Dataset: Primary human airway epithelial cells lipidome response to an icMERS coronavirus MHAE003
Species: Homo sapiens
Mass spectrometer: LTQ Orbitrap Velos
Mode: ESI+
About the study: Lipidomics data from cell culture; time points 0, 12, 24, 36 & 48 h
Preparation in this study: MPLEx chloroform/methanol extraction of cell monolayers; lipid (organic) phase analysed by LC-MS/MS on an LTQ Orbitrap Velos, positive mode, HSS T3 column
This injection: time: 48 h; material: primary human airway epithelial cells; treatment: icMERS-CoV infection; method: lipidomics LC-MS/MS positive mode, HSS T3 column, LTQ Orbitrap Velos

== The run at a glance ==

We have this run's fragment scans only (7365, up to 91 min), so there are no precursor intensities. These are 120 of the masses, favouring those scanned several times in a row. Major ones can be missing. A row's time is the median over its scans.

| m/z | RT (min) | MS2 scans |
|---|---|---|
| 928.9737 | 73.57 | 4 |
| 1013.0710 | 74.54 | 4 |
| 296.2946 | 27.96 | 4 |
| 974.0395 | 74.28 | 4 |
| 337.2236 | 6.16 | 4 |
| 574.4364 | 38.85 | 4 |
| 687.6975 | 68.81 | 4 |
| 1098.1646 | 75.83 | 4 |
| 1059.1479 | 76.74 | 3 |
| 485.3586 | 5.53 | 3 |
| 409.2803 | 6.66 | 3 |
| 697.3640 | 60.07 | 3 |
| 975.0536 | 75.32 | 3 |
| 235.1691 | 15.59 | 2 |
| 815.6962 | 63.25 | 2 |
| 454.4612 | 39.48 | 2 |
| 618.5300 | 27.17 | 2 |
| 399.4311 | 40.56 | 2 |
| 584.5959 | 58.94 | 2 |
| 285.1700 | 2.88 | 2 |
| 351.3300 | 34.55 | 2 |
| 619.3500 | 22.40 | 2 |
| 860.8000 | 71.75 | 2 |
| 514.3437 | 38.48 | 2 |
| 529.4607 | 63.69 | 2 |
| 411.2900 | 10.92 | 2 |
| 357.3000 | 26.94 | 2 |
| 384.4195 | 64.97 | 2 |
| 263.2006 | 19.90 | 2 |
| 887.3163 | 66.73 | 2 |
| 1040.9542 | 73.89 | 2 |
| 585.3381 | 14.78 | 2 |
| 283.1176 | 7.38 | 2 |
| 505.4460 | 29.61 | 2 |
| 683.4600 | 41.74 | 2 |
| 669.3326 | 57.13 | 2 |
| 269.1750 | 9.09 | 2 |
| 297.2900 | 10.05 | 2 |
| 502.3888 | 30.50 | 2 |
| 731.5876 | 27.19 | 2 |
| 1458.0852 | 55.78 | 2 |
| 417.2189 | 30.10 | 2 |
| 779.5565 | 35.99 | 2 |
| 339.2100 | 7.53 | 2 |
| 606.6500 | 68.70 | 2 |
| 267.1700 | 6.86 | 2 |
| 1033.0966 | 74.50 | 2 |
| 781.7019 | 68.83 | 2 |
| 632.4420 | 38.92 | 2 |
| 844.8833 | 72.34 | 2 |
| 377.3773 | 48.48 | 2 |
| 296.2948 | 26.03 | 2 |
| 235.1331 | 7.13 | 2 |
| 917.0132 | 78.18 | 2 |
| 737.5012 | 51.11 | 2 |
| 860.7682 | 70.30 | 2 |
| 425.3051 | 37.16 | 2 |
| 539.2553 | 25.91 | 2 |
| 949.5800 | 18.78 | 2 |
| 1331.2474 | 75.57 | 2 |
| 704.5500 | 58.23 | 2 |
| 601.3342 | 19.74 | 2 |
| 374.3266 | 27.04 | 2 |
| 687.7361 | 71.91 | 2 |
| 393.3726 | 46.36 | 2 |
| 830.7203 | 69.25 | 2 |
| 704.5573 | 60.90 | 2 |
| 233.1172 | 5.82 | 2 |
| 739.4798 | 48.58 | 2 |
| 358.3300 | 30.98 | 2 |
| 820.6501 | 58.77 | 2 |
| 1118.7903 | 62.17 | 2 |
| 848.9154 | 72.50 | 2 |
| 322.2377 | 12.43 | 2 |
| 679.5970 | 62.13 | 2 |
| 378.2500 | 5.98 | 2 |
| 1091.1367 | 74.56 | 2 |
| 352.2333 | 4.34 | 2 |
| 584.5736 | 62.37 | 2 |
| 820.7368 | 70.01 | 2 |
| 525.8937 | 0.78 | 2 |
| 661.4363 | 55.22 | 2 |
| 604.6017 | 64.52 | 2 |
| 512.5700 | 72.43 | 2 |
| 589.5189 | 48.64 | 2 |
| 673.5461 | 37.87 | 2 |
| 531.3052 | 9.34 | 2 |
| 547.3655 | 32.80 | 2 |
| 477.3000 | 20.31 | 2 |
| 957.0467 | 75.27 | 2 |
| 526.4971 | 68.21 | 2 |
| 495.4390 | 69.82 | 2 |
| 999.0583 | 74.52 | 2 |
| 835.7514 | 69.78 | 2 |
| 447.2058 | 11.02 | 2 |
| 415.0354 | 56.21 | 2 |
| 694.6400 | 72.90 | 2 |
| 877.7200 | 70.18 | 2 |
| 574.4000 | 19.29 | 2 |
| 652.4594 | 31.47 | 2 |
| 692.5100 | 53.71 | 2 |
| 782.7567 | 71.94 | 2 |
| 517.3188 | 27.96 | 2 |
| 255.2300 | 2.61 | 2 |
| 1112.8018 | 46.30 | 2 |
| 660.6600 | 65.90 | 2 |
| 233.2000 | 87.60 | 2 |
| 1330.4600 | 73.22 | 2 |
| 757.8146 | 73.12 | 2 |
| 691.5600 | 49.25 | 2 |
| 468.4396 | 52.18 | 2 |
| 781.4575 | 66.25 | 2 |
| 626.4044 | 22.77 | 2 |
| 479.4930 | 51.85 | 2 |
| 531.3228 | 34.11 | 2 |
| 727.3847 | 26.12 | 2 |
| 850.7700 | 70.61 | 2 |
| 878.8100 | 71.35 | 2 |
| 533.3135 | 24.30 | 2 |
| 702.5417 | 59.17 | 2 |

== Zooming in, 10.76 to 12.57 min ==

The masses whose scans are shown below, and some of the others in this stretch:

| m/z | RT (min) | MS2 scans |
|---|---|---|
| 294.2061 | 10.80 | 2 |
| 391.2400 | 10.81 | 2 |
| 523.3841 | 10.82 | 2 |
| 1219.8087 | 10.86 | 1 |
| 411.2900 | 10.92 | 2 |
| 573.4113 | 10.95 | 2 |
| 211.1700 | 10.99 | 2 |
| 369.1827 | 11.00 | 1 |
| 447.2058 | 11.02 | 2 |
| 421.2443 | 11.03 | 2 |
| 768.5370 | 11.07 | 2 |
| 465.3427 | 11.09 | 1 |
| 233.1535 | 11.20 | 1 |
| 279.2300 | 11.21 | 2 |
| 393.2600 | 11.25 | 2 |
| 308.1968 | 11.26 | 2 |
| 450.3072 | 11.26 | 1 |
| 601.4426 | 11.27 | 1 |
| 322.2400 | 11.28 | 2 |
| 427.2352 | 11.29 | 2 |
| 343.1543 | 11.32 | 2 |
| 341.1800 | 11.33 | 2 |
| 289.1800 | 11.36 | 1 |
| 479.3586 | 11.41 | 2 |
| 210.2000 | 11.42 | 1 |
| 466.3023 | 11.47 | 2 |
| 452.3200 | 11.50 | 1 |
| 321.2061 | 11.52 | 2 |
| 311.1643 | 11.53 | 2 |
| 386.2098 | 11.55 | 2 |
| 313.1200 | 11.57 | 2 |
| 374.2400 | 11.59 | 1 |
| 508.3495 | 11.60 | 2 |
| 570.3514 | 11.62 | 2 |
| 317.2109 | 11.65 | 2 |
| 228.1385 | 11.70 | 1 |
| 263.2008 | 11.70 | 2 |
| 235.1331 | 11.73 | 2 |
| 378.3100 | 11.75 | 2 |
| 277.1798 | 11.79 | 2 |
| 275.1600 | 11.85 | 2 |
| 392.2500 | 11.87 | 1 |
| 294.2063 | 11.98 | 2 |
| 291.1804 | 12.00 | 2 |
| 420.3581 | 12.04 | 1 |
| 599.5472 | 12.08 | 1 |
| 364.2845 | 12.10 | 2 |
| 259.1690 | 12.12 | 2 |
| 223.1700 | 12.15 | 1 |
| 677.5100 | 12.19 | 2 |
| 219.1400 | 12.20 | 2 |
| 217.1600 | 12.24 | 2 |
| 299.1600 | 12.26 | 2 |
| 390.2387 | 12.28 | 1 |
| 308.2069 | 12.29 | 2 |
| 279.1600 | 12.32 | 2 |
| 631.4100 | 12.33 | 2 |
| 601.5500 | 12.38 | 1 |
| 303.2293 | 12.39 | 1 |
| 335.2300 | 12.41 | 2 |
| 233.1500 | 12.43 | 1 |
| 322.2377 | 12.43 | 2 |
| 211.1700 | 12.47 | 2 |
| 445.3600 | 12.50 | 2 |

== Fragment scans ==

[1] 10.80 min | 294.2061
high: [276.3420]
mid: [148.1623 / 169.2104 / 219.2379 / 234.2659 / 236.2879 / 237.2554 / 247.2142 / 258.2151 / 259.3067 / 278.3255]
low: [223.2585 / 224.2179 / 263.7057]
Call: Ion formula probably C17H28NO3+. Much of the strong signal is not assigned to this ion.

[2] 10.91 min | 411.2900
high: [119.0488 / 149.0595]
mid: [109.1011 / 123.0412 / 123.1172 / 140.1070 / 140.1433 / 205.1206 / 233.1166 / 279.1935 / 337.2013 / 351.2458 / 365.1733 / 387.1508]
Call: By mass alone: 140.1433 C9H18N+, 123.1172 C9H15+, 109.1011 C8H13+.

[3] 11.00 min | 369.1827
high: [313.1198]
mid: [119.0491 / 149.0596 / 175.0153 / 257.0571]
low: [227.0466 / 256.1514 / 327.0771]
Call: Neutral losses: C4H8 to 313.1198. Peaks explained: 313.1198 C17H17N2O4+, 257.0571 C13H9N2O4+. Ion formula probably C21H25N2O4+.

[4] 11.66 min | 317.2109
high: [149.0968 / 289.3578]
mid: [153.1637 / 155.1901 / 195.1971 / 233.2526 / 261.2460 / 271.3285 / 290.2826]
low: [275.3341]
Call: Ion formula C20H29O3+; adduct and structure open. This scan alone may not settle the call. Much of the strong signal is not assigned to this ion.

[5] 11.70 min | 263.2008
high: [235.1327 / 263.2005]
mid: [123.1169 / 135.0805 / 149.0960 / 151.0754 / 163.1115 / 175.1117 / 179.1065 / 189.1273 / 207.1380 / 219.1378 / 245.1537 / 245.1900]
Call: Neutral losses: H2O to 245.1900, C4H8 to 207.1380. Ion formula probably C17H27O2+.

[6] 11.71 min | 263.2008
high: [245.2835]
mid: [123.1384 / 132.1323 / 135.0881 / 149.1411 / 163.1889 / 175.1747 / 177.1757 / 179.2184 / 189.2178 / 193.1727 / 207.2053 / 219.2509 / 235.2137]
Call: Ion formula probably C17H27O2+. This scan alone may not settle the call. Much of the strong signal is not assigned to this ion.

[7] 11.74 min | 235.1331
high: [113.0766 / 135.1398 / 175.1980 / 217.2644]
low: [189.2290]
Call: Ion formula C14H19O3+; adduct and structure open. This scan alone may not settle the call. Much of the strong signal is not assigned to this ion.

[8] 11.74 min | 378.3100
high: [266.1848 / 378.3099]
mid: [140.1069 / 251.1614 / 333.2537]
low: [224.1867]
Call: Neutral losses: C2H7N to 333.2537. Formula candidates: C22H40N3O2+, score 0.51. The first would be C22H39N3O2 as [M+H]+. If C22H40N3O2+: fragment formulas: 333.2537 C20H33N2O2+, 266.1848 C14H24N3O2+, 140.1069 C8H14NO+.

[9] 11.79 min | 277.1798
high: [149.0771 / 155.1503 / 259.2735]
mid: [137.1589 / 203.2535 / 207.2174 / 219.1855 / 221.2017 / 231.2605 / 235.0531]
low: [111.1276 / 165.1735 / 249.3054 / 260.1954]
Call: Ion formula C17H25O3+; adduct and structure open. This scan alone may not settle the call. Much of the strong signal is not assigned to this ion.

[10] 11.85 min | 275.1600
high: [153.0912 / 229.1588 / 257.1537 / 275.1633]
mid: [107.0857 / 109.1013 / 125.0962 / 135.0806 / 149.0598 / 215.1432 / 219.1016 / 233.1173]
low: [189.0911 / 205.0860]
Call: By mass alone: 109.1013 C8H13+, 107.0857 C8H11+.

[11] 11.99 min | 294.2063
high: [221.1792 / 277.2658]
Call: Ion formula probably C17H28NO3+. This scan alone may not settle the call. Much of the strong signal is not assigned to this ion.

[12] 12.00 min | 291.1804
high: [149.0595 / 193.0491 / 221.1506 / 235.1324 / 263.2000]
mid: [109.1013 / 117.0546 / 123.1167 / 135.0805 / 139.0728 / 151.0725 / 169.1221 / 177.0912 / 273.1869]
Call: Ion formula probably C15H23N4O2+. This spectrum alone may not be enough to confirm it.

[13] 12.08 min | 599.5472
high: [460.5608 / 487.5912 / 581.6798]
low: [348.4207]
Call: Ion formula C35H67N8+; adduct and structure open. This scan alone may not settle the call. Much of the strong signal is not assigned to this ion.

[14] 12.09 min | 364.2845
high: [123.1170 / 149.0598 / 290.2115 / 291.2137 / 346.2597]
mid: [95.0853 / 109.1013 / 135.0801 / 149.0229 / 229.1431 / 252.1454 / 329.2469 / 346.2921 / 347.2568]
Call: Neutral losses: H2O + NH3 to 329.2469. Ion formula C22H38NO3+; adduct and structure open. This scan alone may not settle the call.

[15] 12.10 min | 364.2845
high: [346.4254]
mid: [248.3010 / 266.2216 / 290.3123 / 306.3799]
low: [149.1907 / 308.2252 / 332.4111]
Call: Ion formula probably C22H38NO3+. Much of the strong signal is not assigned to this ion.

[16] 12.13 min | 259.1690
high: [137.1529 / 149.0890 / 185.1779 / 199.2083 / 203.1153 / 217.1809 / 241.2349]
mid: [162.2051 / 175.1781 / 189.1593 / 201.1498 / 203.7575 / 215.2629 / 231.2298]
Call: Ion formula probably C17H23O2+. Another ion of the same compound would help confirm this. Much of the strong signal is not assigned to this ion.

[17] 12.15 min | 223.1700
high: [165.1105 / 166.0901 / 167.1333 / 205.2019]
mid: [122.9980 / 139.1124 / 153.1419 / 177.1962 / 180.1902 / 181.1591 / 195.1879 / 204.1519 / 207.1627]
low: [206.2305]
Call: Neutral losses: C2H2O to 181.1591. By mass alone: 139.1124 C9H15O+.

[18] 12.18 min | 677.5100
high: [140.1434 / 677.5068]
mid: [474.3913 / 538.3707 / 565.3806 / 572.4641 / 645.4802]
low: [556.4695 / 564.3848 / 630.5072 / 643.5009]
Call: Ion formula probably C37H74O8P+. This scan alone may not settle the call.

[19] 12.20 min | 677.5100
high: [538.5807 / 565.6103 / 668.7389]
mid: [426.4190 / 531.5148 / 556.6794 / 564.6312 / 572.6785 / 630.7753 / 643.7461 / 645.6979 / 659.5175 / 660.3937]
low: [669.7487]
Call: Ion formula probably C37H74O8P+. This scan alone may not settle the call. Much of the strong signal is not assigned to this ion.

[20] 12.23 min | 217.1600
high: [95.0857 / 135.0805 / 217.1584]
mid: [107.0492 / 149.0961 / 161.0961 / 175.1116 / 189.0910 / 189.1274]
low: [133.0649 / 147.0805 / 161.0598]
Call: Likely formula C15H20O ([M+H]+, ion C15H21O+).

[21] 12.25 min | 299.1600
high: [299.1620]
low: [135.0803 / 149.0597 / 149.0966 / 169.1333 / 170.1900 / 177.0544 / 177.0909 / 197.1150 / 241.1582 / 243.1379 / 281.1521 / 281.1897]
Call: Likely formula C17H24O3 ([M+Na]+, ion C17H24NaO3+). Another ion of the same compound would help confirm this.

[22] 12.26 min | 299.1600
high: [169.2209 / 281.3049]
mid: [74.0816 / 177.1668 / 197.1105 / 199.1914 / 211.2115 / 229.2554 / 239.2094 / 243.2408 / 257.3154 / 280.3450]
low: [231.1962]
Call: Ion formula probably C17H24NaO3+. Another ion of the same compound would help confirm this. Much of the strong signal is not assigned to this ion.

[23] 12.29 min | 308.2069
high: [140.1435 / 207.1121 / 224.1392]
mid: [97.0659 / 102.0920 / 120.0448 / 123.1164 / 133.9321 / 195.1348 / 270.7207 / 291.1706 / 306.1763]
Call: By mass alone: 140.1435 C9H18N+, 102.0920 C5H12NO+, 97.0659 C6H9O+.

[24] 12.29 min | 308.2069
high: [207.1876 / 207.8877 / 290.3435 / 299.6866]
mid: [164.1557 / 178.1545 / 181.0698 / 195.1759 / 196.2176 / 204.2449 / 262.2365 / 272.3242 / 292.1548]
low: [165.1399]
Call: Ion formula probably C14H30NO6+. Another ion of the same compound would help confirm this. Much of the strong signal is not assigned to this ion.

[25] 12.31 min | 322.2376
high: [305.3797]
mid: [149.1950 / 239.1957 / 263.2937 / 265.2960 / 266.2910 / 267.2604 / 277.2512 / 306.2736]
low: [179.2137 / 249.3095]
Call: Ion formula probably C19H32NO3+. Much of the strong signal is not assigned to this ion.

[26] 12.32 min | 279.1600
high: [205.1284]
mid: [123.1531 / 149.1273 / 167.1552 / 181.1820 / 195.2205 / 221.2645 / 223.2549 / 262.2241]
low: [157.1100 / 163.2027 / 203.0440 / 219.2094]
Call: Ion formula C16H23O4+; adduct and structure open. This scan alone may not settle the call. Much of the strong signal is not assigned to this ion.

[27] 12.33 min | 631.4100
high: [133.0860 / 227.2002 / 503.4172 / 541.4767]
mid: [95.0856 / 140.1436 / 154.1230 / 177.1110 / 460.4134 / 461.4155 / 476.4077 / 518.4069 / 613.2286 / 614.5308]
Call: By mass alone: 140.1436 C9H18N+, 95.0856 C7H11+.

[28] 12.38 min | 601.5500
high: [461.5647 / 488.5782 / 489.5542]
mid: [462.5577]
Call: Likely inorganic or metal-containing ion.

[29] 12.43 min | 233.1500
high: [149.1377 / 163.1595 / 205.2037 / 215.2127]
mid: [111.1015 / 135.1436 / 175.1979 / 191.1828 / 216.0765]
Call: Ion formula C13H22NaO2+; adduct and structure open. Another ion of the same compound would help confirm this. Much of the strong signal is not assigned to this ion.

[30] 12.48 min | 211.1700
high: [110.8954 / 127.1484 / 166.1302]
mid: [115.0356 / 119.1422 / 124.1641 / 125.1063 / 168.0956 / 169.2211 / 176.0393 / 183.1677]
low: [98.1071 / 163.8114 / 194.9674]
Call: Ion formula C13H23O2+; adduct and structure open. This scan alone may not settle the call. Much of the strong signal is not assigned to this ion.

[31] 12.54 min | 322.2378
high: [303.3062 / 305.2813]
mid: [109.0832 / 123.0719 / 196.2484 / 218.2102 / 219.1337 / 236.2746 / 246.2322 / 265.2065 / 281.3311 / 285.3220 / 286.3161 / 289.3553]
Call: Ion formula probably C19H32NO3+.

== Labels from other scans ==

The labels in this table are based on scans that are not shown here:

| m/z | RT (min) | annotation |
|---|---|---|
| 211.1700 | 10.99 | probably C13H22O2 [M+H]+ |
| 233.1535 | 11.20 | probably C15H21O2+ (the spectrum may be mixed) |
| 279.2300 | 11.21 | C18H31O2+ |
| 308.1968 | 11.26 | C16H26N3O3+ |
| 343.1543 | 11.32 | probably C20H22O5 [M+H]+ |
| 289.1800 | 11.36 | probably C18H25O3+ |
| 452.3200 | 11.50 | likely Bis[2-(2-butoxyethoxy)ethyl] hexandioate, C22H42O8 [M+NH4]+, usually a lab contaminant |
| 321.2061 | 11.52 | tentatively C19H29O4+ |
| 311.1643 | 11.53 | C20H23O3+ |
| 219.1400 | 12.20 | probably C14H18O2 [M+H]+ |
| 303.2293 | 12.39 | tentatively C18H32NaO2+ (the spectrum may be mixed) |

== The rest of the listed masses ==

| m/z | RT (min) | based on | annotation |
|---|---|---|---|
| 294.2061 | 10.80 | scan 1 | tentatively C17H28NO3+ (the spectrum may be mixed) |
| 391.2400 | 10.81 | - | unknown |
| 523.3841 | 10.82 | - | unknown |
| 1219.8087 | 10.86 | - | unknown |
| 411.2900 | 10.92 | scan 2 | unknown |
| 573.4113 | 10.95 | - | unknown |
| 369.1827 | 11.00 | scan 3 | tentatively C21H25N2O4+ |
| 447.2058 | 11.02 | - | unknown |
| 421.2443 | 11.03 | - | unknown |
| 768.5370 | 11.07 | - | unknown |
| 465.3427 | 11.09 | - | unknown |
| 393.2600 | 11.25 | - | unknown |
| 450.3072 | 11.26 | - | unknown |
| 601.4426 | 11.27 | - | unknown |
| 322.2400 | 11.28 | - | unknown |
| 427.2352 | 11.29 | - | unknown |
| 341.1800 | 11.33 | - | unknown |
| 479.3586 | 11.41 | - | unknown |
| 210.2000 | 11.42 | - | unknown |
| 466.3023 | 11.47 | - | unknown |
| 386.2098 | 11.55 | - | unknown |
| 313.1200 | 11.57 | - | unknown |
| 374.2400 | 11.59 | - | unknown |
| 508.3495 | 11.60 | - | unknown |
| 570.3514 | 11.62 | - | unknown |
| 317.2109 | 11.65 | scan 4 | probably C20H29O3+ (the spectrum may be mixed) |
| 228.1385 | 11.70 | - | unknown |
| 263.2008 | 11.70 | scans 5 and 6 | tentatively C17H27O2+ |
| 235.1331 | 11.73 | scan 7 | probably C14H19O3+ (the spectrum may be mixed) |
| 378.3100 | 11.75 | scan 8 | unknown |
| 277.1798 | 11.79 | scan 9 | probably C17H25O3+ (the spectrum may be mixed) |
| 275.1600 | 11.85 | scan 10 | unknown |
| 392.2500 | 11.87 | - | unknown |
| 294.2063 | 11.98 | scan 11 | tentatively C17H28NO3+ (the spectrum may be mixed) |
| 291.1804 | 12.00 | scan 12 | tentatively C15H23N4O2+ |
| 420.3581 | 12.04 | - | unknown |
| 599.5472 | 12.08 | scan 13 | probably C35H67N8+ (the spectrum may be mixed) |
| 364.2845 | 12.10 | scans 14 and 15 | probably C22H38NO3+ |
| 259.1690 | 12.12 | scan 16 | tentatively C17H23O2+ (the spectrum may be mixed) |
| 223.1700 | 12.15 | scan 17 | unknown |
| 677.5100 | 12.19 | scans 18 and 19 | tentatively C37H74O8P+ |
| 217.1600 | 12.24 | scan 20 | probably C15H20O [M+H]+ |
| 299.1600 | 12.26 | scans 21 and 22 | probably C17H24O3 [M+Na]+ |
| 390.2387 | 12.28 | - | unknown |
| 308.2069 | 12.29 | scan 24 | tentatively C14H30NO6+ (the spectrum may be mixed) |
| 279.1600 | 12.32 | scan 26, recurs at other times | probably C16H23O4+ (the spectrum may be mixed) (perhaps background, or a peak's tail) |
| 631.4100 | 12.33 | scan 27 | unknown |
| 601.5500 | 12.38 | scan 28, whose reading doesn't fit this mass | unknown |
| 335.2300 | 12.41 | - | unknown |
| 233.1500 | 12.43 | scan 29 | probably C13H22NaO2+ (the spectrum may be mixed) |
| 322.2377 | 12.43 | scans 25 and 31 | tentatively C19H32NO3+ (the spectrum may be mixed) |
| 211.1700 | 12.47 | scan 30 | probably C13H23O2+ (the spectrum may be mixed) |
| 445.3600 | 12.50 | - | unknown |